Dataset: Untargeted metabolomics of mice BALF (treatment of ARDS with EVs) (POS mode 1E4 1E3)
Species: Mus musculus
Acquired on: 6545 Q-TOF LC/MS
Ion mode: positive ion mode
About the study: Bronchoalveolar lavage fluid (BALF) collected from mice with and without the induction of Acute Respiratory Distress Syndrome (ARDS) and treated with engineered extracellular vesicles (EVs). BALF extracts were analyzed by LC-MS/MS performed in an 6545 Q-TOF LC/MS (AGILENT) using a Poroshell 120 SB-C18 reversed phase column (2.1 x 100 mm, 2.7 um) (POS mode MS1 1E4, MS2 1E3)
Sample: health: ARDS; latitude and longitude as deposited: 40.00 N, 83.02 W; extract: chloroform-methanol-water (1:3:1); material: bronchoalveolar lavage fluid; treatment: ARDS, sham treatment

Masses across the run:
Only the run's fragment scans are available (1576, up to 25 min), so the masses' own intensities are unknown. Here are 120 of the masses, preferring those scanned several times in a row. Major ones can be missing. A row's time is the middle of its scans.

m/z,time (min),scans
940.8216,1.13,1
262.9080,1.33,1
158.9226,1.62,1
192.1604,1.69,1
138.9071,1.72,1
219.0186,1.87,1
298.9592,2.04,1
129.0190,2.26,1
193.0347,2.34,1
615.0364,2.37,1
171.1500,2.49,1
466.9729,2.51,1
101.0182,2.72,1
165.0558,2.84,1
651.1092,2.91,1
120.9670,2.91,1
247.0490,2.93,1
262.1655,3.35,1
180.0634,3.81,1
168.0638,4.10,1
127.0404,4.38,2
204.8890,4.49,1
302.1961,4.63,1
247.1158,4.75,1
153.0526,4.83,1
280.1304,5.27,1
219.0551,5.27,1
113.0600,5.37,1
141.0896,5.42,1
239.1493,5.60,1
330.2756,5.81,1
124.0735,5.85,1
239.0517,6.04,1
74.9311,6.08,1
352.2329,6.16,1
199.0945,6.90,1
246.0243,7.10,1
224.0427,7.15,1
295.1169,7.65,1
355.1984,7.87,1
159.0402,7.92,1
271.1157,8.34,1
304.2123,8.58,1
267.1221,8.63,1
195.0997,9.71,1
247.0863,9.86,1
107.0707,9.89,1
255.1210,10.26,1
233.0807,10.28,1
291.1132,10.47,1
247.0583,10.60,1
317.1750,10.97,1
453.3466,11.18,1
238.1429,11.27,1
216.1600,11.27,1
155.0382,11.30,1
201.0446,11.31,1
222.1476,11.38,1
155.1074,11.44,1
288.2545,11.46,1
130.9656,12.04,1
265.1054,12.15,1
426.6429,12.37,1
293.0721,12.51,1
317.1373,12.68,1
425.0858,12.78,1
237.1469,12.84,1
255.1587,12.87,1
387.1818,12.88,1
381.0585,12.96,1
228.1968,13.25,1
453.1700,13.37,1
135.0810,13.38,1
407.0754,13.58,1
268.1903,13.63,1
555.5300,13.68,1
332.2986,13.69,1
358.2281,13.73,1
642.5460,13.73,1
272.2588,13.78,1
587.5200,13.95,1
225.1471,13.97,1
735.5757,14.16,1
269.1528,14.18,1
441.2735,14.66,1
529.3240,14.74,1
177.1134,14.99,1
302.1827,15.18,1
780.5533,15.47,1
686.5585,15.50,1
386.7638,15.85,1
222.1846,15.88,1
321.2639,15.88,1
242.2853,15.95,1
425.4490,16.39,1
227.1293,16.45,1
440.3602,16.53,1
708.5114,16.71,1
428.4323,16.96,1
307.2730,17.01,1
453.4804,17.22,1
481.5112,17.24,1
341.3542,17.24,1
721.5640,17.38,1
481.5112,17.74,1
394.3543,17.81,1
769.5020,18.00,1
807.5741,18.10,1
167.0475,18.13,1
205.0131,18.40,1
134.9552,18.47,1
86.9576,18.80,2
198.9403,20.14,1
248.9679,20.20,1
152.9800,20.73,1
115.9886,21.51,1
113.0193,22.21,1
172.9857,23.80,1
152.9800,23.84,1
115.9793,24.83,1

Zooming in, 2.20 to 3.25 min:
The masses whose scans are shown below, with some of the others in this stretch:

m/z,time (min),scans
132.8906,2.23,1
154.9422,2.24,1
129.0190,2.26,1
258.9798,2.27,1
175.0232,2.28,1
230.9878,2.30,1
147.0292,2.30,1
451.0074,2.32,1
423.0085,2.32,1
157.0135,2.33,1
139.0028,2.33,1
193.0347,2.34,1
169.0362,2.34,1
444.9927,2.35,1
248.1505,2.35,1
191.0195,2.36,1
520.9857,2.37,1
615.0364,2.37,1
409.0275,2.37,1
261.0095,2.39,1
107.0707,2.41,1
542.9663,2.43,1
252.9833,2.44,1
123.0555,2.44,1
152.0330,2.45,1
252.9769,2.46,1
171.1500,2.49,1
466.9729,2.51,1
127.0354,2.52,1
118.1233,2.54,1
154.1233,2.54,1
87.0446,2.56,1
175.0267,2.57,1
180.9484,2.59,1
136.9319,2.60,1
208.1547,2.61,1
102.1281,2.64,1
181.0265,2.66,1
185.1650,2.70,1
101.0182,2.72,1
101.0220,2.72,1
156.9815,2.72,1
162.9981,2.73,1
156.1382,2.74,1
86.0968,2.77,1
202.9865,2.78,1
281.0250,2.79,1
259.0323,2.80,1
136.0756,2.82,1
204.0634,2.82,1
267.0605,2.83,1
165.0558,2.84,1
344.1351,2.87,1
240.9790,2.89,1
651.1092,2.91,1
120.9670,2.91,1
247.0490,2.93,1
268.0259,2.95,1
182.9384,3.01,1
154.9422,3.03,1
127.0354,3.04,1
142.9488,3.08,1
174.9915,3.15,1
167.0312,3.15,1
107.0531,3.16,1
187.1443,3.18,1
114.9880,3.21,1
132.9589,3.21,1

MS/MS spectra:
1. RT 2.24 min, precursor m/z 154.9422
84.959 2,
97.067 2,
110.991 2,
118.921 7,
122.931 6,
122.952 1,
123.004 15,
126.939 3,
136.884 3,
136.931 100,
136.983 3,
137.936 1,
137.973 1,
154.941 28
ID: Reads as inorganic or metal-containing ion. Confidence 0.80.

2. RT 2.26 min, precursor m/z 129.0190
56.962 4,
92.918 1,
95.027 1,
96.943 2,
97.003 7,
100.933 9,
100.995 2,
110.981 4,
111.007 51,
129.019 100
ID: Ion C5H5O4+, likely [M+H]+ of C5H4O4; structure open. Confidence 0.80.
Possible structures for C5H4O4 [M+H]+ (probability): 0.05 2-hydroxyfuran-3-carboxylic acid, O=C(O)c1ccoc1O | 0.05 5-hydroxyfuran-2-carboxylic Acid, O=C(O)c1ccc(O)o1 | 0.04 4-hydroxyfuran-3-carboxylic acid, O=C(O)c1cocc1O | 0.86 not listed
Peaks: m/z 129.019 C5H5O4+ (precursor) | m/z 111.007 C5H3O3+ (H2O lost)

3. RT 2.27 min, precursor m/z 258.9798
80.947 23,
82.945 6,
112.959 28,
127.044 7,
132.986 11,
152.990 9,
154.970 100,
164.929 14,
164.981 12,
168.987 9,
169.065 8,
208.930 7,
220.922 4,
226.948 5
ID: Reads as inorganic or metal-containing ion. Confidence 0.80.

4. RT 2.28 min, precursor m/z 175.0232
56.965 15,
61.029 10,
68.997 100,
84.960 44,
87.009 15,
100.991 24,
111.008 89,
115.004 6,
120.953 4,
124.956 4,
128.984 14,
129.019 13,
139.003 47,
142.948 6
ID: Losses from the precursor: 2 H2O to 139.003.

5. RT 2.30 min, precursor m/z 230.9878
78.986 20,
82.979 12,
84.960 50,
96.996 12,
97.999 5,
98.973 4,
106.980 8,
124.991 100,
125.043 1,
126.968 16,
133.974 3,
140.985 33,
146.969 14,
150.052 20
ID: Reads as inorganic or metal-containing ion. Confidence 0.80.

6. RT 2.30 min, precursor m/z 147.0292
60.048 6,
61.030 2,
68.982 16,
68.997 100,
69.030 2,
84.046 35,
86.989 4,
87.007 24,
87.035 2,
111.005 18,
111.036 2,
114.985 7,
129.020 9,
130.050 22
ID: [M+H]+ of C5H6O5, probably Acetonedicarboxylic acid, O=C(O)CC(=O)CC(=O)O. This scan alone may not settle the call. Confidence 0.75.
Possible structures for C5H6O5 [M+H]+ (probability): 0.75 Acetonedicarboxylic acid, O=C(O)CC(=O)CC(=O)O | 0.25 not listed
Peaks: m/z 87.007 C3H3O3+ (C2H4O2 lost) | m/z 68.997 C3HO2+ (C2H6O3 lost)

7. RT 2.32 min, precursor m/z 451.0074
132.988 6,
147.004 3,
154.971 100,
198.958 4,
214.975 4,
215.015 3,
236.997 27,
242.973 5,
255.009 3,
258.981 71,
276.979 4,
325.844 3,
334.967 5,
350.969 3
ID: Reads as inorganic or metal-containing ion. Confidence 0.80.

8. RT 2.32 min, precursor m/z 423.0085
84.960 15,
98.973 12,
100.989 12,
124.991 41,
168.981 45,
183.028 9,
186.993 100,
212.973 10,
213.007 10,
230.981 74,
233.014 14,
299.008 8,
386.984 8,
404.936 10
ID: Reads as metal adduct ion. Confidence 0.51.

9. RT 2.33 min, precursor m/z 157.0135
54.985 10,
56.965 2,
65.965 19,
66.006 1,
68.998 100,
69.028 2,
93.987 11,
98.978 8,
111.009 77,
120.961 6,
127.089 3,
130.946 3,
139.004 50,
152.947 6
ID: Ion formula C6H5O5+; adduct and structure open. This scan alone may not settle the call.

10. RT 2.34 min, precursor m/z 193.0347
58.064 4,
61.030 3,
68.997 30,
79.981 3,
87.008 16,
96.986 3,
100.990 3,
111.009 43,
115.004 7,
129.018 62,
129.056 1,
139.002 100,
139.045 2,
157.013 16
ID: Citric acid, C6H8O7, [M+H]+, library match (level 2). SMILES O=C(O)CC(O)(CC(=O)O)C(=O)O.
Peaks: m/z 157.013 C6H5O5+ (2 H2O lost) | m/z 129.018 C5H5O4+ (CH2O2 + H2O lost) | m/z 87.008 C3H3O3+ | m/z 68.997 C3HO2+

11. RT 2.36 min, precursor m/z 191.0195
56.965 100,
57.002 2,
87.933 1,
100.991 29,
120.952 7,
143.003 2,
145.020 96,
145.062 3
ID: Tentative composition C6H7O7+. This scan alone may not settle the call. Some main peaks are unassigned, so the spectrum may be mixed.

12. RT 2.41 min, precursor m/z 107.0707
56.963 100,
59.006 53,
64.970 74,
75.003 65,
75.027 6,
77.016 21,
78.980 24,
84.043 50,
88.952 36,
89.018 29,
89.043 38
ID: Ion C4H11O3+, likely [M+H]+ of C4H10O3; structure open. Some main peaks are unassigned, so the spectrum may be mixed.

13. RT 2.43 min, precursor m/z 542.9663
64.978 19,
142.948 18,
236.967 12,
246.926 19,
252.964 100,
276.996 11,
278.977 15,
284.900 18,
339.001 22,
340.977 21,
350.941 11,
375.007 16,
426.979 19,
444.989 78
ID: Reads as inorganic or metal-containing ion. Confidence 0.65.

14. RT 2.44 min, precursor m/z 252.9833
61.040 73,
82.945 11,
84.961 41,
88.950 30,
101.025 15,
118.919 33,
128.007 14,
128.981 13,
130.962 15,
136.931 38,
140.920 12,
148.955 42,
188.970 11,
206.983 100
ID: Reads as inorganic or metal-containing ion. Confidence 0.65.

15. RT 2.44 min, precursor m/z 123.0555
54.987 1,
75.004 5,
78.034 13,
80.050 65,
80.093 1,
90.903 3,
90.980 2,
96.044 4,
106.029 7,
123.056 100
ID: [M+H]+ of C6H6N2O, probably Nicotinamide, NC(=O)c1cccnc1. Confidence 0.88. Class: Pyridines and derivatives.
Possible structures for C6H6N2O [M+H]+ (probability): 0.88 Nicotinamide, NC(=O)c1cccnc1 | 0.12 not listed
Peaks: m/z 123.056 C6H7N2O+ (precursor) | m/z 106.029 C6H4NO+ (NH3 lost) | m/z 96.044 C5H6NO+ (HCN lost) | m/z 80.050 C5H6N+ (HNCO lost) | m/z 78.034 C5H4N+ (CH3NO lost)

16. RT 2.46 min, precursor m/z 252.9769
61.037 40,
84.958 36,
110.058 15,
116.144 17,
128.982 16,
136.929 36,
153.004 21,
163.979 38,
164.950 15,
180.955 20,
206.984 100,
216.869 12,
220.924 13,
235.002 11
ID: Reads as inorganic or metal-containing ion. Confidence 0.65.

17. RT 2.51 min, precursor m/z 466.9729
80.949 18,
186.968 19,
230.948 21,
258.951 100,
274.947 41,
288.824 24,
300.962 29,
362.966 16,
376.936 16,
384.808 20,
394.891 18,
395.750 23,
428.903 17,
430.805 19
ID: Reads as inorganic or metal-containing ion. Confidence 0.65.

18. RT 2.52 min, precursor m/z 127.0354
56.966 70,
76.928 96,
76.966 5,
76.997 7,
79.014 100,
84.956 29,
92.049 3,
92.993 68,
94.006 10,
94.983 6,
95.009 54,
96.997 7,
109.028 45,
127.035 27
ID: Reads as magnesium adduct ion (MgC3H7N2O2+). This scan alone may not settle the call. Confidence 0.69.

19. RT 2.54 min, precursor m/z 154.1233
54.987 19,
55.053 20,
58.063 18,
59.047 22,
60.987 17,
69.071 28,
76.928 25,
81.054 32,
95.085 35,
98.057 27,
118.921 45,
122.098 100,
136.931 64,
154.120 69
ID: Unassigned.

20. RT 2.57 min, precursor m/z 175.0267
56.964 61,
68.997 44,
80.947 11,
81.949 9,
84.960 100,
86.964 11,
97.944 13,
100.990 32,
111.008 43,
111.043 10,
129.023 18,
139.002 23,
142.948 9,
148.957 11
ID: Reads as inorganic or metal-containing ion. Confidence 0.80.

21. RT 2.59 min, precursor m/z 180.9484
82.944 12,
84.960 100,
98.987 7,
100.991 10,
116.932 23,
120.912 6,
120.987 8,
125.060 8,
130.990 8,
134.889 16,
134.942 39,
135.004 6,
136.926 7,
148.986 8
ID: Reads as inorganic or metal-containing ion. Confidence 0.80.

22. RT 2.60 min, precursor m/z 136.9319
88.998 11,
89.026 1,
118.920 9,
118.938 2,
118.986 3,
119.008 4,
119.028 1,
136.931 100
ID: Reads as inorganic or metal-containing ion. Confidence 0.80.

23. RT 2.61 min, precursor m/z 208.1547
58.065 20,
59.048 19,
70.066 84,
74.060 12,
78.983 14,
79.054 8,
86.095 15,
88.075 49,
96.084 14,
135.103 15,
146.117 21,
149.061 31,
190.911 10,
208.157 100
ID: Unknown.

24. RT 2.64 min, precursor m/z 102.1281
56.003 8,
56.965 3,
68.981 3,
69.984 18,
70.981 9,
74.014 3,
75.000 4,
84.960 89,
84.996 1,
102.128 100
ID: Tentative composition C6H16N+. This spectrum alone may not be enough to confirm it.

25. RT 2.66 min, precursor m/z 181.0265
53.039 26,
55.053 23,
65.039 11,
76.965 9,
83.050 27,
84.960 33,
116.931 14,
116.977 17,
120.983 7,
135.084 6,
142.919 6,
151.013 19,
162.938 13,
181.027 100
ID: Tentative composition C5H10O5P+. This spectrum alone may not be enough to confirm it.

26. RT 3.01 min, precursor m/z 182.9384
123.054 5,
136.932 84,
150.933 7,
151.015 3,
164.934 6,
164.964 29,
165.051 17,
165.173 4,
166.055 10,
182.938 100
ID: Reads as inorganic or metal-containing ion. Confidence 0.80.

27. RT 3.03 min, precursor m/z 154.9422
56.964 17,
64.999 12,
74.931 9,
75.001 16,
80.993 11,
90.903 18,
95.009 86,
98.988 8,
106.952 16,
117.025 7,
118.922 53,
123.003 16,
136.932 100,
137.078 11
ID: Reads as inorganic or metal-containing ion. Confidence 0.80.

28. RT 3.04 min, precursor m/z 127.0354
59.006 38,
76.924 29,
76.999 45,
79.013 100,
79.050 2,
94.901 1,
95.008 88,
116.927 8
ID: Reads as magnesium adduct ion (MgC3H7N2O2+). This scan alone may not settle the call. Confidence 0.69.

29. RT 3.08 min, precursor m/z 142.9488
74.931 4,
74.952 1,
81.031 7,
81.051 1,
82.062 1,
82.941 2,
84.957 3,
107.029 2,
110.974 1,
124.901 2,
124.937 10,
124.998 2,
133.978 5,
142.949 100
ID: Reads as inorganic or metal-containing ion. Confidence 0.65.

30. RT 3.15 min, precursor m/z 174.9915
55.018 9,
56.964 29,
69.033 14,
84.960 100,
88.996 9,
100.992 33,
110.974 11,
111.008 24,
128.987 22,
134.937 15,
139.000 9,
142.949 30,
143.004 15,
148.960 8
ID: Reads as inorganic or metal-containing ion. This scan alone may not settle the call. Confidence 0.78.

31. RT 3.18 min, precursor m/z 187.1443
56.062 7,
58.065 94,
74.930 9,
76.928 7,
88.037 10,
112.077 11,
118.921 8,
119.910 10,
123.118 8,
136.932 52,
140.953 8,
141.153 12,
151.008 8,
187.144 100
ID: Tentative composition C9H19N2O2+. This scan alone may not settle the call.

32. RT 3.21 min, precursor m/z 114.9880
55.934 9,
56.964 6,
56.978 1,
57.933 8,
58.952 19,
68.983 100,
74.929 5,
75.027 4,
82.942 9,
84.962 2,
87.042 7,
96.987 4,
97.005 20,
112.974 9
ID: Reads as inorganic or metal-containing ion. Confidence 0.80.

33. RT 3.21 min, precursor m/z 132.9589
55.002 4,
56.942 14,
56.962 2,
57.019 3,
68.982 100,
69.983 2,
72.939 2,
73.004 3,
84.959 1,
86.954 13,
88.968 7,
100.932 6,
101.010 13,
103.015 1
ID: Reads as inorganic or metal-containing ion. Confidence 0.80.

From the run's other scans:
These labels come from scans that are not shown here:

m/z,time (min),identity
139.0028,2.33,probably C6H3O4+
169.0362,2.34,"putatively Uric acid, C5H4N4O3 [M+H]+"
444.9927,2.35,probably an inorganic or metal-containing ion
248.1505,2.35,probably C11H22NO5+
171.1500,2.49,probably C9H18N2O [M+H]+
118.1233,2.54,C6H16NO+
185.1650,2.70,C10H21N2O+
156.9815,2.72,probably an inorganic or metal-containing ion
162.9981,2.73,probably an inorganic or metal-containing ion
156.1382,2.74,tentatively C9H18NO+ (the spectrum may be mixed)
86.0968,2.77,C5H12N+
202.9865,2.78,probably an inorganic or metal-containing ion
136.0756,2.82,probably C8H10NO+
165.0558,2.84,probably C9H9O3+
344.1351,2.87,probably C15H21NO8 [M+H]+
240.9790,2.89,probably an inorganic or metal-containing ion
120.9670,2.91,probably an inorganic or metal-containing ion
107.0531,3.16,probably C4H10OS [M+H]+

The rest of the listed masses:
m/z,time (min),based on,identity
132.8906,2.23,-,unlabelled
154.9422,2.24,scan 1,probably an inorganic or metal-containing ion
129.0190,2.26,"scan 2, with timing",probably [M+H-H2O]+ of the molecule that gives 147.0292 (likely Acetonedicarboxylic acid)
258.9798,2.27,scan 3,probably an inorganic or metal-containing ion
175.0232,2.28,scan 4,unlabelled
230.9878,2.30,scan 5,probably an inorganic or metal-containing ion
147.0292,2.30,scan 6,"likely Acetonedicarboxylic acid, C5H6O5 [M+H]+"
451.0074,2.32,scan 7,probably an inorganic or metal-containing ion
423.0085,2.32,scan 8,probably a metal adduct ion
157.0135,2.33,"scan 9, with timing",probably [M+H-2H2O]+ of the molecule that gives 193.0347 (putatively Citric acid)
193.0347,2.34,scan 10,"putatively Citric acid, C6H8O7 [M+H]+"
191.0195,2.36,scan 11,tentatively C6H7O7+ (the spectrum may be mixed)
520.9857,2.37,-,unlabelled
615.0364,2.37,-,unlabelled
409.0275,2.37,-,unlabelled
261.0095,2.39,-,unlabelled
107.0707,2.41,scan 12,probably C4H10O3 [M+H]+ (the spectrum may be mixed)
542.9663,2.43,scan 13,probably an inorganic or metal-containing ion
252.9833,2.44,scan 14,probably an inorganic or metal-containing ion
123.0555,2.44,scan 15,"likely Nicotinamide, C6H6N2O [M+H]+"
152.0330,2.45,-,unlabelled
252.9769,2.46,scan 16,probably an inorganic or metal-containing ion
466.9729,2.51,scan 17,probably an inorganic or metal-containing ion
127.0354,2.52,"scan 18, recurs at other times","probably a magnesium adduct ion (perhaps background, or a peak's tail)"
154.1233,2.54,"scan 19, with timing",probably [M+H-NH3]+ of the molecule that gives 171.1500 (C9H18N2O)
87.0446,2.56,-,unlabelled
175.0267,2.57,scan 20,probably an inorganic or metal-containing ion
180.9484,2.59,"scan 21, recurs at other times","probably an inorganic or metal-containing ion (perhaps background, or a peak's tail)"
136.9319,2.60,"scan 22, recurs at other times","probably an inorganic or metal-containing ion (perhaps background, or a peak's tail)"
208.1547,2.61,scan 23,unlabelled
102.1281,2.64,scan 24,tentatively C6H16N+
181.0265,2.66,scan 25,tentatively C5H10O5P+
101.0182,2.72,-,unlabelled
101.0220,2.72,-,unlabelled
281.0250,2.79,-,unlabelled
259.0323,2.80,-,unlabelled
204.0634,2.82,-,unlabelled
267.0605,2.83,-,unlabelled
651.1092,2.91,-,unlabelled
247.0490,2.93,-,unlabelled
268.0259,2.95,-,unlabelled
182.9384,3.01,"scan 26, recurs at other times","probably an inorganic or metal-containing ion (perhaps background, or a peak's tail)"
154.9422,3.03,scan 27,probably an inorganic or metal-containing ion
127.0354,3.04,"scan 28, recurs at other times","probably a magnesium adduct ion (perhaps background, or a peak's tail)"
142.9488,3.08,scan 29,probably an inorganic or metal-containing ion
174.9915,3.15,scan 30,probably an inorganic or metal-containing ion
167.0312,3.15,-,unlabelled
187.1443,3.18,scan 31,tentatively C9H19N2O2+
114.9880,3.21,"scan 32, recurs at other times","probably an inorganic or metal-containing ion (perhaps background, or a peak's tail)"
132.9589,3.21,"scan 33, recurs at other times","probably an inorganic or metal-containing ion (perhaps background, or a peak's tail)"

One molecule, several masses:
- At 2.30 min, 2 masses probably come from one molecule, likely Acetonedicarboxylic acid (C5H6O5): 147.0292 [M+H]+ and 129.0190 [M+H-H2O]+.
- At 2.34 min, 2 masses probably come from one molecule, putatively Citric acid (C6H8O7): 193.0347 [M+H]+ and 157.0135 [M+H-2H2O]+.
- At 2.49 min, 2 masses probably come from one molecule, C9H18N2O: 171.1500 [M+H]+ and 154.1233 [M+H-NH3]+.